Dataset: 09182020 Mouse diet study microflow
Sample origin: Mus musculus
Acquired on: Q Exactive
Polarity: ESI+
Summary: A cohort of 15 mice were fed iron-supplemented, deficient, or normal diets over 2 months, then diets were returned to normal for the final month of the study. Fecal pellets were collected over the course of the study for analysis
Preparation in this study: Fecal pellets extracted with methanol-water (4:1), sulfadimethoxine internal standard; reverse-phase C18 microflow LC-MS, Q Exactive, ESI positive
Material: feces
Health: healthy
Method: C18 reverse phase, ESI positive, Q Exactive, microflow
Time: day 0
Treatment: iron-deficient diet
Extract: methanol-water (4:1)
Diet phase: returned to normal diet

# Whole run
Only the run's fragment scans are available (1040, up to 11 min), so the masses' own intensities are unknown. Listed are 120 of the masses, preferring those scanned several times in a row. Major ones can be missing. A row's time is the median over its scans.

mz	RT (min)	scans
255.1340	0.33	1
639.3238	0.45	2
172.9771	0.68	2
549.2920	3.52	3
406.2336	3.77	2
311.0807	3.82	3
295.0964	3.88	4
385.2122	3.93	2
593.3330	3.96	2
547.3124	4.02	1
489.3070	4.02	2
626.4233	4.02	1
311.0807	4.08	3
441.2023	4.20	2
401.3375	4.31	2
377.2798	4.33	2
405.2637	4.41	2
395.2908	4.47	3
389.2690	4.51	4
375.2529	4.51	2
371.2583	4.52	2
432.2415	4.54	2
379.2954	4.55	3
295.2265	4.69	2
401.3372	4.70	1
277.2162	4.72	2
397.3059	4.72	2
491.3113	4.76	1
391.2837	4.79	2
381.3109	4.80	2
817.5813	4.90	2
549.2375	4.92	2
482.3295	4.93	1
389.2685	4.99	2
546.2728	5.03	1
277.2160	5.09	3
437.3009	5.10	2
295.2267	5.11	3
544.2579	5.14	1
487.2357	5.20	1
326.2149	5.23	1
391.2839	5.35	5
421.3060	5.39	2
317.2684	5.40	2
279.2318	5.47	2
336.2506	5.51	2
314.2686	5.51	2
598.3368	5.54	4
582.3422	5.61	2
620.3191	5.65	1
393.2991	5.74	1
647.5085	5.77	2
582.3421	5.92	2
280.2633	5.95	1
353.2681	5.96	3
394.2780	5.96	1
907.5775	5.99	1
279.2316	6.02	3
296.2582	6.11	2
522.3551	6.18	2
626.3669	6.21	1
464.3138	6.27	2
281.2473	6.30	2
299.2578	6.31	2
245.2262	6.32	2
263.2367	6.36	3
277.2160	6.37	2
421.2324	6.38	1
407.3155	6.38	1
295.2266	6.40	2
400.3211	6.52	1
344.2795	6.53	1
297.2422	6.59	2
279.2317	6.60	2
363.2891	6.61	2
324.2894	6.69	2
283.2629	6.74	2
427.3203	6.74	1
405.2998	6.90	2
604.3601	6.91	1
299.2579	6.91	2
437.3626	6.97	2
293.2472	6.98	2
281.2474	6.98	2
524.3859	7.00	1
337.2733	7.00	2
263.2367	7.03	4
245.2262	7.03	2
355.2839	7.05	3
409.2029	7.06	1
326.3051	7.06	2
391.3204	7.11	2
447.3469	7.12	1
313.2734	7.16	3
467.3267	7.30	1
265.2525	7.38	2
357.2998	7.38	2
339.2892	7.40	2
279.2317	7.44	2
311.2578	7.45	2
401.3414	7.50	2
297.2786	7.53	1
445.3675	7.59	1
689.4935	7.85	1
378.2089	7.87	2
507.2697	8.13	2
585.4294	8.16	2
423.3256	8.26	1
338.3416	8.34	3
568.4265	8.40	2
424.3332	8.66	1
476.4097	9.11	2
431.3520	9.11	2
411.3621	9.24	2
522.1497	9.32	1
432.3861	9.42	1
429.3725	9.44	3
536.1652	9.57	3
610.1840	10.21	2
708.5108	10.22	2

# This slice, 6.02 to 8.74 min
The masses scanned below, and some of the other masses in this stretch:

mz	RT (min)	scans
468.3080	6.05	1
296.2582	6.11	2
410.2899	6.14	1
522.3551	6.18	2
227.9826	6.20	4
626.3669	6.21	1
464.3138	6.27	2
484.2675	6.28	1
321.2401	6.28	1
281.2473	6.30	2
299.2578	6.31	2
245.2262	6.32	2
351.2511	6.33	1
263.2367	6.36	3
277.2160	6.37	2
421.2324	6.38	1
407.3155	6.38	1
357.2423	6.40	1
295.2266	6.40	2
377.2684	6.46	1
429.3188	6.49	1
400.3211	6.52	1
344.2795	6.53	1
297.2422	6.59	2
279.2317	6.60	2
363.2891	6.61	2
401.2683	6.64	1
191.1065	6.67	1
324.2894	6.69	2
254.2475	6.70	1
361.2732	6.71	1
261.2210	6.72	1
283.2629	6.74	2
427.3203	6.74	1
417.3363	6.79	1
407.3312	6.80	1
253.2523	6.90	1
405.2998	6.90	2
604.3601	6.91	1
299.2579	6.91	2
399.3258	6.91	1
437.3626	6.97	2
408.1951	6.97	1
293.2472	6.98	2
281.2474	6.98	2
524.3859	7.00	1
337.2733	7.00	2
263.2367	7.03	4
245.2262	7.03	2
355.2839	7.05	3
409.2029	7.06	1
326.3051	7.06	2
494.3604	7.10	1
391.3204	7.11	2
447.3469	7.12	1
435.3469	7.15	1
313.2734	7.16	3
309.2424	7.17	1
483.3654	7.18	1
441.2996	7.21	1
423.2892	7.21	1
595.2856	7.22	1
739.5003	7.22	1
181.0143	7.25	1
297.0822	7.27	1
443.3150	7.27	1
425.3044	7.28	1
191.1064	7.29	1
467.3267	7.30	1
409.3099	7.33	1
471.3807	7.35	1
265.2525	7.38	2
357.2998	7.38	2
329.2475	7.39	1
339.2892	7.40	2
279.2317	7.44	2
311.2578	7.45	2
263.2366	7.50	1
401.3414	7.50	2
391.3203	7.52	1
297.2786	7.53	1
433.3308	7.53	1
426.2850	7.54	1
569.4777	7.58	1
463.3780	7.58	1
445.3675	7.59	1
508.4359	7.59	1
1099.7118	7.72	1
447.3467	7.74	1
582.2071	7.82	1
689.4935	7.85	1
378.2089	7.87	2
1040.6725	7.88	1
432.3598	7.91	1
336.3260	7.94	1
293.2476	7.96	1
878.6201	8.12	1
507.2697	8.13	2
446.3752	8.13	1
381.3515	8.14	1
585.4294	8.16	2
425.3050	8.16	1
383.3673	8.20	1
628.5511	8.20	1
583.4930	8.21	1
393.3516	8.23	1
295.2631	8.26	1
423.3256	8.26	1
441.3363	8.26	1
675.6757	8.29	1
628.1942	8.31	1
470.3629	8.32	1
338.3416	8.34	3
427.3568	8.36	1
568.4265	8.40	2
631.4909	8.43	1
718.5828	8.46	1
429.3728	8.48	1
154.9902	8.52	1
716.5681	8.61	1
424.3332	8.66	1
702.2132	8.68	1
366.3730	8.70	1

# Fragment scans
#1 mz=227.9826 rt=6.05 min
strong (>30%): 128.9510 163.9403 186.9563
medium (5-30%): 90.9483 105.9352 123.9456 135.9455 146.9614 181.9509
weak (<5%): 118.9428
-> Likely inorganic or metal-containing ion.

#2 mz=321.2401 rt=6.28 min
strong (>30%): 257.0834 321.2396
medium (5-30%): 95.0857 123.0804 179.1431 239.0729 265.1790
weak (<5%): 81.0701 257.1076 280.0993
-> The ion is C18H34NaO3+. Another ion of the same compound would help confirm this.

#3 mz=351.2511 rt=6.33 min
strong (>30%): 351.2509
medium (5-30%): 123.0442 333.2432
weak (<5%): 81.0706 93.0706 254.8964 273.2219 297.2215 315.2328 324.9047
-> By mass alone: 123.0442 C7H7O2+, 81.0706 C6H9+.

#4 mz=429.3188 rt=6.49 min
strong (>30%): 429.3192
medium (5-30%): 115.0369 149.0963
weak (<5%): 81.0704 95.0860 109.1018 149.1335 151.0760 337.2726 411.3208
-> C22H46NaO6+; most likely C22H46O6 as [M+Na]+. No structure assigned.
Peaks:
- m/z 429.3192 precursor
- m/z 337.2726 C19H38NaO3+
- m/z 151.0760 C9H11O2+
- m/z 149.1335 C11H17+
- m/z 149.0963 C10H13O+
- m/z 115.0369 C3H8NaO3+
- m/z 109.1018 C8H13+
- m/z 95.0860 C7H11+
- m/z 81.0704 C6H9+

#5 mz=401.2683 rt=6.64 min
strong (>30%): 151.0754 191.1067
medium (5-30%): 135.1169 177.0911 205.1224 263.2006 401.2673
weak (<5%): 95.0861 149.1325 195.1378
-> [M+H]+ of C25H36O4; best candidate, uncertain: 11'-carboxy-gamma-tocotrienol, CC(=CCCC1(C)CCc2cc(O)c(C)c(C)c2O1)CCC=C(C)CCC(=O)O. Class: Prenol lipids.
Peaks:
- m/z 401.2673 precursor
- m/z 263.2006 C17H27O2+
- m/z 205.1224 C13H17O2+
- m/z 191.1067 C12H15O2+
- m/z 177.0911 C11H13O2+
- m/z 151.0754 C9H11O2+
- m/z 149.1325 C11H17+
- m/z 135.1169 C10H15+
- m/z 95.0861 C7H11+
Possible structures for C25H36O4 [M+H]+ (probability):
- 11'-carboxy-gamma-tocotrienol, CC(=CCCC1(C)CCc2cc(O)c(C)c(C)c2O1)CCC=C(C)CCC(=O)O: 0.58
- something else: 0.42

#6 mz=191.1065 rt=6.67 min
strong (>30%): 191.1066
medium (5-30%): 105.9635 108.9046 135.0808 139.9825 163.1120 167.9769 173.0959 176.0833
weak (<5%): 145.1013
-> The ion is C12H15O2+.

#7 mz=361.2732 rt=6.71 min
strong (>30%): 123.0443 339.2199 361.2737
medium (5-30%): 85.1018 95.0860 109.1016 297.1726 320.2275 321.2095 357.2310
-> The ion is C23H37O3+.
Peaks:
- m/z 361.2737 precursor
- m/z 123.0443 C7H7O2+
- m/z 109.1016 C8H13+
- m/z 95.0860 C7H11+
- m/z 85.1018 C6H13+

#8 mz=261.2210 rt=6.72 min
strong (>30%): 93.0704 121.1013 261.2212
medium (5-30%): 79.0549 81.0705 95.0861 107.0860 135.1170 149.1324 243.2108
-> The ion is C18H29O+.
Peaks:
- m/z 261.2212 precursor
- m/z 243.2108 C18H27+
- m/z 149.1324 C11H17+
- m/z 135.1170 C10H15+
- m/z 107.0860 C8H11+
- m/z 95.0861 C7H11+
- m/z 93.0704 C7H9+
- m/z 81.0705 C6H9+
- m/z 79.0549 C6H7+

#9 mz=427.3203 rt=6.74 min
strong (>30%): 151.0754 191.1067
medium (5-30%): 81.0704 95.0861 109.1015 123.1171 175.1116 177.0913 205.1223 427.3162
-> Level 3: related to the [M+H]+ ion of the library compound, CC(C)=CCCC(C)=CCCC(C)=CCC=C(C)CCc1cc(O)cc(O)c1O, with +C2H4 (+28.0313 Da). That gives C28H42O3 ([M+H]+). The formula is firmer than the structure.
Peaks:
- m/z 205.1223 C13H17O2+
- m/z 191.1067 C12H15O2+
- m/z 177.0913 C11H13O2+
- m/z 151.0754 C9H11O2+
- m/z 123.1171 C9H15+
- m/z 109.1015 C8H13+
- m/z 95.0861 C7H11+
- m/z 81.0704 C6H9+

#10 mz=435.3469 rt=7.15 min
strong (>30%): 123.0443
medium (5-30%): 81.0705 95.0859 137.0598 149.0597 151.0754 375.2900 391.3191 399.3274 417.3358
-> The ion is C27H47O4+.
Peaks:
- m/z 399.3274 C27H43O2+
- m/z 375.2900 C24H39O3+
- m/z 151.0754 C9H11O2+
- m/z 149.0597 C9H9O2+
- m/z 137.0598 C8H9O2+
- m/z 123.0443 C7H7O2+
- m/z 95.0859 C7H11+
- m/z 81.0705 C6H9+

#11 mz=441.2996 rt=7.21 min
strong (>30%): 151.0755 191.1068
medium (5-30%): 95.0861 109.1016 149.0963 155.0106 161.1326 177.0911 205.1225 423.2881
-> The ion is C28H41O4+. Class: Prenol lipids.
Peaks:
- m/z 205.1225 C13H17O2+
- m/z 191.1068 C12H15O2+
- m/z 177.0911 C11H13O2+
- m/z 161.1326 C12H17+
- m/z 151.0755 C9H11O2+
- m/z 149.0963 C10H13O+
- m/z 109.1016 C8H13+
- m/z 95.0861 C7H11+

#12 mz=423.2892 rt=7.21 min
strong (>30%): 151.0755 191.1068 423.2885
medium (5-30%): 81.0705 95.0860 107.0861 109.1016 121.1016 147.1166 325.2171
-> The ion is C28H39O3+.
Peaks:
- m/z 423.2885 precursor
- m/z 325.2171 C22H29O2+
- m/z 191.1068 C12H15O2+
- m/z 151.0755 C9H11O2+
- m/z 147.1166 C11H15+
- m/z 109.1016 C8H13+
- m/z 107.0861 C8H11+
- m/z 95.0860 C7H11+
- m/z 81.0705 C6H9+

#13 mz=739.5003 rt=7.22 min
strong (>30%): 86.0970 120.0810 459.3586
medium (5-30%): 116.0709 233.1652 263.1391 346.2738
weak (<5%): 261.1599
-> C42H67N4O7+; most likely C42H66N4O7 as [M+H]+. No structure assigned. Class: Carboxylic acids and derivatives.
Peaks:
- m/z 459.3586 C28H47N2O3+
- m/z 263.1391 C14H19N2O3+
- m/z 233.1652 C14H21N2O+
- m/z 120.0810 C8H10N+
- m/z 116.0709 C5H10NO2+
- m/z 86.0970 C5H12N+
Possible structures for C42H66N4O7 [M+H]+ (probability):
- CCCCCC=CCC=CCCCCCCCC(=O)NC(C(=O)NC(C(=O)NC(Cc1ccccc1)C(=O)N1CCCC1C(=O)O)C(C)CC)C(C)O (in silico): 0.18
- something else: 0.82

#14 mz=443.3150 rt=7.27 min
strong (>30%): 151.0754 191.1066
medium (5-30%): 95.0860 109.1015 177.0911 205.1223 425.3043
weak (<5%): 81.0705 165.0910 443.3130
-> [M+H]+ of C28H42O4; a weak lead is CC(=CCCC1(C)CCc2c(C)c(O)cc(C)c2O1)CCC=C(C)CCCC(C)C(=O)O or something close to it. Class: Prenol lipids.
Peaks:
- m/z 443.3130 precursor
- m/z 205.1223 C13H17O2+
- m/z 191.1066 C12H15O2+
- m/z 177.0911 C11H13O2+
- m/z 165.0910 C10H13O2+
- m/z 151.0754 C9H11O2+
- m/z 109.1015 C8H13+
- m/z 95.0860 C7H11+
Possible structures for C28H42O4 [M+H]+ (probability):
- CC(=CCCC1(C)CCc2c(C)c(O)cc(C)c2O1)CCC=C(C)CCCC(C)C(=O)O: 0.08
- COc1cc(C)c2c(c1)CCC(C)(CCC=C(C)CCC=C(C)CCCC(C)C(=O)O)O2: 0.08
- CC(=CCCC1(C)CCc2cc(O)c(C)c(C)c2O1)CCC=C(C)CCCC(C)C(=O)O (in silico): 0.07
- COC(=O)C(C)CCCC(C)=CCCC(C)=CCCC1(C)CCc2cc(O)cc(C)c2O1: 0.04
- something else: 0.73

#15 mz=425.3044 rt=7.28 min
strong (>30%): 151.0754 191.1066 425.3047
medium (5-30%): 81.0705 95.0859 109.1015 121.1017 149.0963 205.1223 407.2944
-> Appears at about the same time as scan 14, and together they fit one molecule, C28H42O4, as [M+H]+ there and [M+H-H2O]+ here. So this ion is probably C28H41O3+.
Peaks:
- m/z 425.3047 precursor
- m/z 407.2944 C28H39O2+
- m/z 205.1223 C13H17O2+
- m/z 191.1066 C12H15O2+
- m/z 151.0754 C9H11O2+
- m/z 149.0963 C10H13O+
- m/z 109.1015 C8H13+
- m/z 95.0859 C7H11+
- m/z 81.0705 C6H9+

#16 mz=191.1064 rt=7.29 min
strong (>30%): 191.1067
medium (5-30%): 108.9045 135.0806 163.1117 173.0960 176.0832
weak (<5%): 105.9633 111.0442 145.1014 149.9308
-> The ion is C12H15O2+.
Peaks:
- m/z 191.1067 precursor
- m/z 176.0832 C11H12O2+•
- m/z 173.0960 C12H13O+
- m/z 163.1117 C11H15O+
- m/z 145.1014 C11H13+
- m/z 135.0806 C9H11O+
- m/z 111.0442 C6H7O2+

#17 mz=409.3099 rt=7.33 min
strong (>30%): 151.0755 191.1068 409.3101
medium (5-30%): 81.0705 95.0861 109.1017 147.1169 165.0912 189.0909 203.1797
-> The ion is C28H41O2+. Class: Prenol lipids.
Peaks:
- m/z 409.3101 precursor
- m/z 203.1797 C15H23+
- m/z 191.1068 C12H15O2+
- m/z 189.0909 C12H13O2+
- m/z 165.0912 C10H13O2+
- m/z 151.0755 C9H11O2+
- m/z 147.1169 C11H15+
- m/z 109.1017 C8H13+
- m/z 95.0861 C7H11+
- m/z 81.0705 C6H9+
Possible structures for C28H42O3 [M+H-H2O]+ (probability):
- 13'-Hydroxy-gamma-tocotrienol, CC(=CCCC(C)=CCCC(C)=CCCC1(C)CCc2cc(O)c(C)c(C)c2O1)CO: 0.12
- something else: 0.88

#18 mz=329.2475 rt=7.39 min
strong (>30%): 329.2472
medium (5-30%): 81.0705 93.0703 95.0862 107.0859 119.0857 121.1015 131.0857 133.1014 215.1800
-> The ion is C22H33O2+. Class: Fatty Acyls.
Peaks:
- m/z 329.2472 precursor
- m/z 215.1800 C16H23+
- m/z 133.1014 C10H13+
- m/z 131.0857 C10H11+
- m/z 119.0857 C9H11+
- m/z 107.0859 C8H11+
- m/z 95.0862 C7H11+
- m/z 93.0703 C7H9+
- m/z 81.0705 C6H9+

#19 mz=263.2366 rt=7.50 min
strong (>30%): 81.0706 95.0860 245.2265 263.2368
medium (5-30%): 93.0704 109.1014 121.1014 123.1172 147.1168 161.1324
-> The ion is C18H31O+. Class: Fatty Acyls.
Peaks:
- m/z 263.2368 precursor
- m/z 245.2265 C18H29+
- m/z 161.1324 C12H17+
- m/z 147.1168 C11H15+
- m/z 123.1172 C9H15+
- m/z 109.1014 C8H13+
- m/z 95.0860 C7H11+
- m/z 93.0704 C7H9+
- m/z 81.0706 C6H9+

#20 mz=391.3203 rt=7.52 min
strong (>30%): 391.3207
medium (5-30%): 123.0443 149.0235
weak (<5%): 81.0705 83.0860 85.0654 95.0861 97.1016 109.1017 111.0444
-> C25H43O3+; most likely C25H42O3 as [M+H]+. No structure assigned.
Peaks:
- m/z 391.3207 precursor
- m/z 123.0443 C7H7O2+
- m/z 111.0444 C6H7O2+
- m/z 109.1017 C8H13+
- m/z 97.1016 C7H13+
- m/z 95.0861 C7H11+
- m/z 85.0654 C5H9O+
- m/z 83.0860 C6H11+
- m/z 81.0705 C6H9+

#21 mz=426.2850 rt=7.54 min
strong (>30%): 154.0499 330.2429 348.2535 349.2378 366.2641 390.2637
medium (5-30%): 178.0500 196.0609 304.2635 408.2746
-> The ion is C23H40NO6+.
Peaks:
- m/z 408.2746 C23H38NO5+
- m/z 390.2637 C23H36NO4+
- m/z 366.2641 C21H36NO4+
- m/z 349.2378 C21H33O4+
- m/z 348.2535 C21H34NO3+
- m/z 330.2429 C21H32NO2+
- m/z 304.2635 C20H34NO+
- m/z 196.0609 C9H10NO4+
- m/z 178.0500 C9H8NO3+
- m/z 154.0499 C7H8NO3+

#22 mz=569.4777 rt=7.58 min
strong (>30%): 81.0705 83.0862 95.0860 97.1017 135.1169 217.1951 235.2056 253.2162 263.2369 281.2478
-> Formula candidates: C34H65O6+, score 0.89. The first would be C34H64O6 as [M+H]+. Assuming C34H65O6+: assigned product ions: 281.2478 C18H33O2+, 263.2369 C18H31O+, 253.2162 C16H29O2+, 235.2056 C16H27O+, 217.1951 C16H25+, 135.1169 C10H15+, 97.1017 C7H13+, 95.0860 C7H11+, 83.0862 C6H11+, 81.0705 C6H9+.

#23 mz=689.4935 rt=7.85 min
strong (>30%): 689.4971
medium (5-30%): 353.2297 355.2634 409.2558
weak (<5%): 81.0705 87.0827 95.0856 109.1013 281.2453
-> C39H70NaO8+; most likely C39H70O8 as [M+Na]+. No structure assigned.
Peaks:
- m/z 689.4971 precursor
- m/z 409.2558 C21H38NaO6+
- m/z 355.2634 C24H35O2+
- m/z 353.2297 C18H34NaO5+
- m/z 281.2453 C16H34NaO2+
- m/z 109.1013 C8H13+
- m/z 95.0856 C7H11+
- m/z 81.0705 C6H9+

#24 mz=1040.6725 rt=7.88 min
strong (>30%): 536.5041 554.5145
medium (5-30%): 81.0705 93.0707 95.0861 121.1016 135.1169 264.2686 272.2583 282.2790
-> C52H98NO19+; most likely C52H97NO19 as [M+H]+. No structure assigned. Much of the strong signal is not assigned to this ion.

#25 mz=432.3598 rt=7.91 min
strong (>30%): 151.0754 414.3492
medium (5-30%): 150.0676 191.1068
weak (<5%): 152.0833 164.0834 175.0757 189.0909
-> Formula candidates: C24H51NO3P+, score 0.21.

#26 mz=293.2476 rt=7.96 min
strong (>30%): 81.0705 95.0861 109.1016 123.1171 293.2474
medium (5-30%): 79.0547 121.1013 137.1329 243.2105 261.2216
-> A weak lead: FA 18:3 methyl ester, C19H32O2, [M+H]+.
Peaks:
- m/z 293.2474 precursor
- m/z 261.2216 C18H29O+
- m/z 243.2105 C18H27+
- m/z 137.1329 C10H17+
- m/z 123.1171 C9H15+
- m/z 109.1016 C8H13+
- m/z 95.0861 C7H11+
- m/z 81.0705 C6H9+
- m/z 79.0547 C6H7+

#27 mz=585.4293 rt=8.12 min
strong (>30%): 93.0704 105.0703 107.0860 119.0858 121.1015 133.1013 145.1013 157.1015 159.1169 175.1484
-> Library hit: Antheraxanthin; C40H56O3; [M+H]+; CC(C=CC=C(C)C=CC1=C(C)CC(O)CC1(C)C)=CC=CC=C(C)C=CC=C(C)C=CC12OC1(C)CC(O)CC2(C)C. A positional isomer or stereoisomer could give the same spectrum. Class: Prenol lipids.
Peaks:
- m/z 175.1484 C13H19+
- m/z 159.1169 C12H15+
- m/z 157.1015 C12H13+
- m/z 145.1013 C11H13+
- m/z 133.1013 C10H13+
- m/z 119.0858 C9H11+
- m/z 107.0860 C8H11+
- m/z 105.0703 C8H9+
- m/z 93.0704 C7H9+

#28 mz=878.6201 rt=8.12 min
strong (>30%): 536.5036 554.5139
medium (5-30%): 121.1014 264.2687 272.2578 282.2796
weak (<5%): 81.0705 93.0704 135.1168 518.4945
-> A weak lead: Hex2Cer 34:1;O3, C46H87NO14, [M+H]+.
Peaks:
- m/z 554.5139 C34H68NO4+
- m/z 536.5036 C34H66NO3+
- m/z 518.4945 C34H64NO2+
- m/z 282.2796 C18H36NO+
- m/z 264.2687 C18H34N+
- m/z 135.1168 C10H15+
- m/z 93.0704 C7H9+
- m/z 81.0705 C6H9+

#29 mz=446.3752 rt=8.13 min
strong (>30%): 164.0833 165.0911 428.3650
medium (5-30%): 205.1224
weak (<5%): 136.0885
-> Losses from the precursor: H2O to 428.3650. Formula candidates: C27H48N3O2+, score 0.56; C26H53ClNO2+, score 0.18. The first would be C27H47N3O2 as [M+H]+. Assuming C27H48N3O2+: assigned product ions: 428.3650 C27H46N3O+, 205.1224 C13H17O2+, 165.0911 C10H13O2+.

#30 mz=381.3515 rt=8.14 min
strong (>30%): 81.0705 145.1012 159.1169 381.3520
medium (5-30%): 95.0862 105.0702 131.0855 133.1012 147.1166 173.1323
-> C28H45+; most likely C28H48O2 as [M+H-2H2O]+. No structure assigned. Class: Steroids and steroid derivatives.
Peaks:
- m/z 381.3520 precursor
- m/z 173.1323 C13H17+
- m/z 159.1169 C12H15+
- m/z 147.1166 C11H15+
- m/z 145.1012 C11H13+
- m/z 133.1012 C10H13+
- m/z 131.0855 C10H11+
- m/z 105.0702 C8H9+
- m/z 95.0862 C7H11+
- m/z 81.0705 C6H9+
Possible structures for C28H48O2 [M+H-2H2O]+ (probability):
- CC(C)C(C)CCC(C)C1CCC2C3C(O)C=C4CC(O)CCC4(C)C3CCC12C: 0.10
- something else: 0.90

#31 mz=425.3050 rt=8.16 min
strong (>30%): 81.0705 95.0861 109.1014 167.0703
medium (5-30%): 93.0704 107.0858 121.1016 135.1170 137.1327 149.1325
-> The ion is C28H41O3+. Class: Prenol lipids.
Peaks:
- m/z 167.0703 C9H11O3+
- m/z 149.1325 C11H17+
- m/z 137.1327 C10H17+
- m/z 135.1170 C10H15+
- m/z 109.1014 C8H13+
- m/z 107.0858 C8H11+
- m/z 95.0861 C7H11+
- m/z 93.0704 C7H9+
- m/z 81.0705 C6H9+

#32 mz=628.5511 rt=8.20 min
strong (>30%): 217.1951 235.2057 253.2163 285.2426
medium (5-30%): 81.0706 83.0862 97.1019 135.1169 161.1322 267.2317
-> Best ion formula, uncertain: C37H74NO6+.
Peaks:
- m/z 285.2426 C17H33O3+
- m/z 267.2317 C17H31O2+
- m/z 253.2163 C16H29O2+
- m/z 235.2057 C16H27O+
- m/z 217.1951 C16H25+
- m/z 161.1322 C12H17+
- m/z 135.1169 C10H15+
- m/z 97.1019 C7H13+
- m/z 83.0862 C6H11+
- m/z 81.0706 C6H9+

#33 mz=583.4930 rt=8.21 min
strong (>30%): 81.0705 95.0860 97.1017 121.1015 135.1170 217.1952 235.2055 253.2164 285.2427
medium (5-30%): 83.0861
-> Formula only (level 4): C35H66O6, [M+H]+.
Peaks:
- m/z 285.2427 C17H33O3+
- m/z 253.2164 C16H29O2+
- m/z 235.2055 C16H27O+
- m/z 217.1952 C16H25+
- m/z 135.1170 C10H15+
- m/z 97.1017 C7H13+
- m/z 95.0860 C7H11+
- m/z 83.0861 C6H11+
- m/z 81.0705 C6H9+

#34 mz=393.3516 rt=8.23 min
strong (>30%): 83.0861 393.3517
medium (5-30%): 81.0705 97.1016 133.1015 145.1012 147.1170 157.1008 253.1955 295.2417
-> Best ion formula, uncertain: C29H45+.
Peaks:
- m/z 393.3517 precursor
- m/z 295.2417 C22H31+
- m/z 253.1955 C19H25+
- m/z 157.1008 C12H13+
- m/z 147.1170 C11H15+
- m/z 145.1012 C11H13+
- m/z 133.1015 C10H13+
- m/z 97.1016 C7H13+
- m/z 83.0861 C6H11+
- m/z 81.0705 C6H9+
Possible structures (probability):
- 7alpha-Hydroxystigmasterol, CCC(C=CC(C)C1CCC2C3C(O)C=C4CC(O)CCC4(C)C3CCC12C)C(C)C as [M+H-2H2O]+: 0.08
- CCC(C=CC(C)C1CCC2C3C=CC4=CC=CCC4(C)C3CCC12C)C(C)C as [M+H]+: 0.05
- CCC(C=CC(C)C1CCC2C3CC=C4CC(O)CC(O)C4(C)C3CCC12C)C(C)C as [M+H-2H2O]+: 0.05
- something else: 0.82

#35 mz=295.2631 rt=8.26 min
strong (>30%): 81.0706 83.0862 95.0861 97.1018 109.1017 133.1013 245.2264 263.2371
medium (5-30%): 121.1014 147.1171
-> A weak lead: FA 18:1;O methyl ester, C19H36O3, [M+H-H2O]+.
Peaks:
- m/z 263.2371 C18H31O+
- m/z 245.2264 C18H29+
- m/z 147.1171 C11H15+
- m/z 133.1013 C10H13+
- m/z 109.1017 C8H13+
- m/z 97.1018 C7H13+
- m/z 95.0861 C7H11+
- m/z 83.0862 C6H11+
- m/z 81.0706 C6H9+

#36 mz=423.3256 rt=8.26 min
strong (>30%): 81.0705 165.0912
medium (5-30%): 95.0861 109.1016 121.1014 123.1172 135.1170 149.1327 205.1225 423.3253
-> The ion is C29H43O2+. Class: Prenol lipids.
Peaks:
- m/z 423.3253 precursor
- m/z 205.1225 C13H17O2+
- m/z 165.0912 C10H13O2+
- m/z 149.1327 C11H17+
- m/z 135.1170 C10H15+
- m/z 123.1172 C9H15+
- m/z 109.1016 C8H13+
- m/z 95.0861 C7H11+
- m/z 81.0705 C6H9+

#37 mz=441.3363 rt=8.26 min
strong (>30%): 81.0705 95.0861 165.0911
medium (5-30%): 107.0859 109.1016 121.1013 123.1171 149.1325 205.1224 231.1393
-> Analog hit: a known compound | CC(C)=CCCC(C)=CCCC(C)=CCC=C(C)CCc1cc(O)cc(O)c1O | [M+H]+ | delta +42.0470 | +C3H6. That gives C29H44O3 ([M+H]+). The scaffold is a hypothesis.
Peaks:
- m/z 231.1393 C15H19O2+
- m/z 205.1224 C13H17O2+
- m/z 165.0911 C10H13O2+
- m/z 149.1325 C11H17+
- m/z 123.1171 C9H15+
- m/z 109.1016 C8H13+
- m/z 107.0859 C8H11+
- m/z 95.0861 C7H11+
- m/z 81.0705 C6H9+

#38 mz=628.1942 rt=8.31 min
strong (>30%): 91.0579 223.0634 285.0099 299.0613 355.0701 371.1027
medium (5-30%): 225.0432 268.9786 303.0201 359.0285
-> Likely siloxane background ion.

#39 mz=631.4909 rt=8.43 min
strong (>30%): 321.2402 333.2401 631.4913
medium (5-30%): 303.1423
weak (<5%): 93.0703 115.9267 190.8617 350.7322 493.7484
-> C37H68NaO6+; most likely C37H68O6 as [M+Na]+. No structure assigned. A better scan would help confirm this.
Peaks:
- m/z 631.4913 precursor
- m/z 333.2401 C19H34NaO3+
- m/z 321.2402 C18H34NaO3+
- m/z 93.0703 C7H9+
Possible structures for C37H68O6 [M+Na]+ (probability):
- CCCCCCC(O)CC=CCCCCCCCC(=O)OCOC(=O)CCCCCCCC=CCC(O)CCCCCC: 0.28
- CCCCCC=CCC(O)CCCCCCCCC(=O)OCOC(=O)CCCCCCCCC(O)CC=CCCCCC: 0.05
- something else: 0.67

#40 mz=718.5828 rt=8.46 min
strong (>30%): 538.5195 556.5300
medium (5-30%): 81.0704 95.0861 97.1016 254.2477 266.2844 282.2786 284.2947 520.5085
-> A weak lead: HexCer 34:0;O3, C40H79NO9, [M+H]+.
Peaks:
- m/z 556.5300 C34H70NO4+
- m/z 538.5195 C34H68NO3+
- m/z 520.5085 C34H66NO2+
- m/z 284.2947 C18H38NO+
- m/z 266.2844 C18H36N+
- m/z 254.2477 C16H32NO+
- m/z 97.1016 C7H13+
- m/z 95.0861 C7H11+
- m/z 81.0704 C6H9+

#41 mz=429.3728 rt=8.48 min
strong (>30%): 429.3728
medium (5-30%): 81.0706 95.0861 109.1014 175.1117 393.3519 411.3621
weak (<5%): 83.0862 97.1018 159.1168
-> [M+H]+ of C29H48O2; a weak lead is CCC(CCC(C)C1CCC2C3C(=O)C=C4CC(O)CCC4(C)C3CCC12C)C(C)C or something close to it. Class: Steroids and steroid derivatives.
Peaks:
- m/z 429.3728 precursor
- m/z 411.3621 C29H47O+
- m/z 393.3519 C29H45+
- m/z 175.1117 C12H15O+
- m/z 159.1168 C12H15+
- m/z 109.1014 C8H13+
- m/z 97.1018 C7H13+
- m/z 95.0861 C7H11+
- m/z 83.0862 C6H11+
- m/z 81.0706 C6H9+
Possible structures for C29H48O2 [M+H]+ (probability):
- CCC(CCC(C)C1CCC2C3C(=O)C=C4CC(O)CCC4(C)C3CCC12C)C(C)C: 0.24
- 6alpha-hydroxystigmast-4-en-3-one, CCC(CCC(C)C1CCC2C3CC(O)C4=CC(=O)CCC4(C)C3CCC12C)C(C)C: 0.10
- CCC(CCC(C)C1CCC2C3C(C=O)=C4CC(O)CCC4(C)C3CCC12C)C(C)C: 0.05
- something else: 0.61

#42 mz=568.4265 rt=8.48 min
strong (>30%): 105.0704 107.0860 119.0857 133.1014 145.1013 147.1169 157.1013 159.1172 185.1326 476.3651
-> By mass alone: 159.1172 C12H15+, 157.1013 C12H13+, 147.1169 C11H15+, 145.1013 C11H13+, 133.1014 C10H13+, 119.0857 C9H11+, 107.0860 C8H11+, 105.0704 C8H9+. Formula candidates: C38H54N3O+, score 0.10.

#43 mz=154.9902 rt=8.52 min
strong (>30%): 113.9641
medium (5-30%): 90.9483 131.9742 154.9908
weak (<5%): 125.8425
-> Likely inorganic or metal-containing ion.

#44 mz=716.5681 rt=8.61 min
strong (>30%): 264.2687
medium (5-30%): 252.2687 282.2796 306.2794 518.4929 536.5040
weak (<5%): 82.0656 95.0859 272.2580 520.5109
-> Likely the lipid HexCer 34:1;O3 (C40H77NO9, [M+H]+).
Peaks:
- m/z 536.5040 C34H66NO3+
- m/z 518.4929 C34H64NO2+
- m/z 306.2794 C20H36NO+
- m/z 282.2796 C18H36NO+
- m/z 264.2687 C18H34N+
- m/z 252.2687 C17H34N+

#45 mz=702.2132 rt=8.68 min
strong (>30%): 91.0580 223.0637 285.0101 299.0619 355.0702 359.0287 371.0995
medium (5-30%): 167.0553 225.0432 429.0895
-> Likely siloxane background ion.

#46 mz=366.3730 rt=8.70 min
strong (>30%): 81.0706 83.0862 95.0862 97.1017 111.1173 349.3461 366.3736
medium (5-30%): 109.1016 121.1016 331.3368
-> C24H48NO+; most likely C24H47NO as [M+H]+. No structure assigned. Class: Fatty Acyls.
Peaks:
- m/z 366.3736 precursor
- m/z 331.3368 C24H43+
- m/z 111.1173 C8H15+
- m/z 109.1016 C8H13+
- m/z 97.1017 C7H13+
- m/z 95.0862 C7H11+
- m/z 83.0862 C6H11+
- m/z 81.0706 C6H9+

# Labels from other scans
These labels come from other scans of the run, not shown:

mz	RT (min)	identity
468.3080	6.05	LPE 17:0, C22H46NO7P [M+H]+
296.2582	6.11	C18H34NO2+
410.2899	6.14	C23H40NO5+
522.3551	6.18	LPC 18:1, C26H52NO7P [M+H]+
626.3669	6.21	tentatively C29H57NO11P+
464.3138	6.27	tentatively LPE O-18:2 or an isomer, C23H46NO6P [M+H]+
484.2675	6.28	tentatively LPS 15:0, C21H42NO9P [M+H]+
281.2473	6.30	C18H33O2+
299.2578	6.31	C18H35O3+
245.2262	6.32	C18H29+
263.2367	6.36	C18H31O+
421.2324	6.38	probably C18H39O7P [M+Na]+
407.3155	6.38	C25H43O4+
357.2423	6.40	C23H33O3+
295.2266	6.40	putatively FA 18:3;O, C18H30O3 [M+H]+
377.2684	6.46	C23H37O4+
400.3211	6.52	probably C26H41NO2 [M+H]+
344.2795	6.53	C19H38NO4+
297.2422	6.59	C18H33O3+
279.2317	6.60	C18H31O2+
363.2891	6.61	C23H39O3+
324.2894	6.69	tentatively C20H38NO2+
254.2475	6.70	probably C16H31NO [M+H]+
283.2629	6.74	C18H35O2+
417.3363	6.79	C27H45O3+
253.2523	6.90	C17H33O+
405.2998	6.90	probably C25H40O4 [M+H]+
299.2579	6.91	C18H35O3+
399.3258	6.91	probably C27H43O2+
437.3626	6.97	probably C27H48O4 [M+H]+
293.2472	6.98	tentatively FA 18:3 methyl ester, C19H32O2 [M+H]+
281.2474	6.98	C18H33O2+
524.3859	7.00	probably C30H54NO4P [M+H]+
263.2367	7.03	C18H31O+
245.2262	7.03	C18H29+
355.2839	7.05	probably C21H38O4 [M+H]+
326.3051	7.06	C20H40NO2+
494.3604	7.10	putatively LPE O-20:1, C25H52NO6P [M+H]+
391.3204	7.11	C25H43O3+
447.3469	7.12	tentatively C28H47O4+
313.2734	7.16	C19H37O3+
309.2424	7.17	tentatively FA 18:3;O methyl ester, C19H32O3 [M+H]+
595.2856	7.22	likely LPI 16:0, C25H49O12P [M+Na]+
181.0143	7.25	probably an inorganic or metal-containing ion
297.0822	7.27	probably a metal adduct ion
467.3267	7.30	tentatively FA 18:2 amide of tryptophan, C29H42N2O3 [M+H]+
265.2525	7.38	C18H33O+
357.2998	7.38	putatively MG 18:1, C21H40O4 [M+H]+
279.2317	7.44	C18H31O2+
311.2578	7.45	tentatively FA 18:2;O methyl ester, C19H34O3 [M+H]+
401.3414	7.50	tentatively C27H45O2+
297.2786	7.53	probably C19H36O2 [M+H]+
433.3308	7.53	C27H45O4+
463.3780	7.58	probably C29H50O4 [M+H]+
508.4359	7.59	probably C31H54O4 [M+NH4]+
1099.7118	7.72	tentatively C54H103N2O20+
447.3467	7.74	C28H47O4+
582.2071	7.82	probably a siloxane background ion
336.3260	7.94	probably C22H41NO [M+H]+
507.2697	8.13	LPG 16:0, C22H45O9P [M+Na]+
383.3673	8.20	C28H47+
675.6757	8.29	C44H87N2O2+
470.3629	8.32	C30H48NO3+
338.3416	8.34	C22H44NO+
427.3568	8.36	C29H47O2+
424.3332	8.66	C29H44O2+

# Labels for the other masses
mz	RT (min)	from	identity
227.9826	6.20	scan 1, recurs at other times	probably an inorganic or metal-containing ion (perhaps background, or a peak's tail)
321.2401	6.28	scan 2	probably C18H34NaO3+
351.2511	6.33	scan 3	unknown
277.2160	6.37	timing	probably [M+H-H2O]+ of the molecule that gives 295.2266 (putatively FA 18:3;O)
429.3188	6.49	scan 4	probably C22H46O6 [M+Na]+
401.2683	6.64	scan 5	tentatively 11'-carboxy-gamma-tocotrienol, C25H36O4 [M+H]+
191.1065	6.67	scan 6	probably C12H15O2+
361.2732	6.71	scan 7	C23H37O3+
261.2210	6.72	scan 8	C18H29O+
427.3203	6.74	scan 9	probably C28H42O3 [M+H]+
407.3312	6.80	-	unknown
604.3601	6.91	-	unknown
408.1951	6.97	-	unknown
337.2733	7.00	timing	probably [M+H-H2O]+ of the molecule that gives 355.2839 (C21H38O4)
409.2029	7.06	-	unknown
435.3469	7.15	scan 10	C27H47O4+
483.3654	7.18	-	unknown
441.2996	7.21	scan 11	C28H41O4+
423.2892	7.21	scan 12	C28H39O3+
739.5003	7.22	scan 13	probably C42H66N4O7 [M+H]+
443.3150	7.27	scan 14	tentatively CC(=CCCC1(C)CCc2c(C)c(O)cc(C)c2O1)CCC=C(C)CCCC(C)C(=O)O or an isomer, C28H42O4 [M+H]+
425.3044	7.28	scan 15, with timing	probably [M+H-H2O]+ of the molecule that gives 443.3150 (C28H42O4)
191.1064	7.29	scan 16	C12H15O2+
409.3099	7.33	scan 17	C28H41O2+
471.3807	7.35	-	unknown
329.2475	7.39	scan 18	C22H33O2+
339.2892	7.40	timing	probably [M+H-H2O]+ of the molecule that gives 357.2998 (putatively MG 18:1)
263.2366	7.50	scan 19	C18H31O+
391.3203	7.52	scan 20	probably C25H42O3 [M+H]+
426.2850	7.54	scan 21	C23H40NO6+
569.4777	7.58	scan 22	unknown
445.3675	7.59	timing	probably [M+H-H2O]+ of the molecule that gives 463.3780 (C29H50O4)
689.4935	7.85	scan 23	probably C39H70O8 [M+Na]+
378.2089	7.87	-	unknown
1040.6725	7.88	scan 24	probably C52H97NO19 [M+H]+ (the spectrum may be mixed)
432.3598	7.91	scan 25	unknown
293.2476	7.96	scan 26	tentatively FA 18:3 methyl ester, C19H32O2 [M+H]+
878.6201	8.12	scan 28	tentatively Hex2Cer 34:1;O3, C46H87NO14 [M+H]+
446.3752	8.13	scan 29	unknown
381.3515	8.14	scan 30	probably C28H48O2 [M+H-2H2O]+
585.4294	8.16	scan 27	putatively Antheraxanthin, C40H56O3 [M+H]+
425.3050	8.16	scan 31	C28H41O3+
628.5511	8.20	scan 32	tentatively C37H74NO6+
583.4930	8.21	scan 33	probably C35H66O6 [M+H]+
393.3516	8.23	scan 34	tentatively C29H45+
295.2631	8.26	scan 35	tentatively FA 18:1;O methyl ester, C19H36O3 [M+H-H2O]+
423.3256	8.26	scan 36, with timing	probably [M+H-H2O]+ of the molecule that gives 441.3363 (C29H44O3)
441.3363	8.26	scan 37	probably C29H44O3 [M+H]+
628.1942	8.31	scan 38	probably a siloxane background ion
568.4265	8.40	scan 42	unknown
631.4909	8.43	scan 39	probably C37H68O6 [M+Na]+
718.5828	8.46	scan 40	tentatively HexCer 34:0;O3, C40H79NO9 [M+H]+
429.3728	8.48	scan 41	tentatively CCC(CCC(C)C1CCC2C3C(=O)C=C4CC(O)CCC4(C)C3CCC12C)C(C)C or an isomer, C29H48O2 [M+H]+
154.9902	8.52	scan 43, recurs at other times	probably an inorganic or metal-containing ion (perhaps background, or a peak's tail)
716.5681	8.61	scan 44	likely HexCer 34:1;O3, C40H77NO9 [M+H]+
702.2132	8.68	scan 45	probably a siloxane background ion
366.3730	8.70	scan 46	probably C24H47NO [M+H]+

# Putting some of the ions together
- At 6.40 min, 2 masses probably come from one molecule, putatively FA 18:3;O (C18H30O3): 295.2266 [M+H]+ and 277.2160 [M+H-H2O]+.
- At 7.05 min, 2 masses probably come from one molecule, C21H38O4: 355.2839 [M+H]+ and 337.2733 [M+H-H2O]+.
- At 7.27 min, 2 masses probably come from one molecule, tentatively CC(=CCCC1(C)CCc2c(C)c(O)cc(C)c2O1)CCC=C(C)CCCC(C)C(=O)O or an isomer (C28H42O4): 443.3150 [M+H]+ and 425.3044 [M+H-H2O]+.
- At 7.38 min, 2 masses probably come from one molecule, putatively MG 18:1 (C21H40O4): 357.2998 [M+H]+ and 339.2892 [M+H-H2O]+.
- At 7.58 min, 2 masses probably come from one molecule, C29H50O4: 463.3780 [M+H]+ and 445.3675 [M+H-H2O]+.
- At 8.26 min, 2 masses probably come from one molecule, C29H44O3: 441.3363 [M+H]+ and 423.3256 [M+H-H2O]+.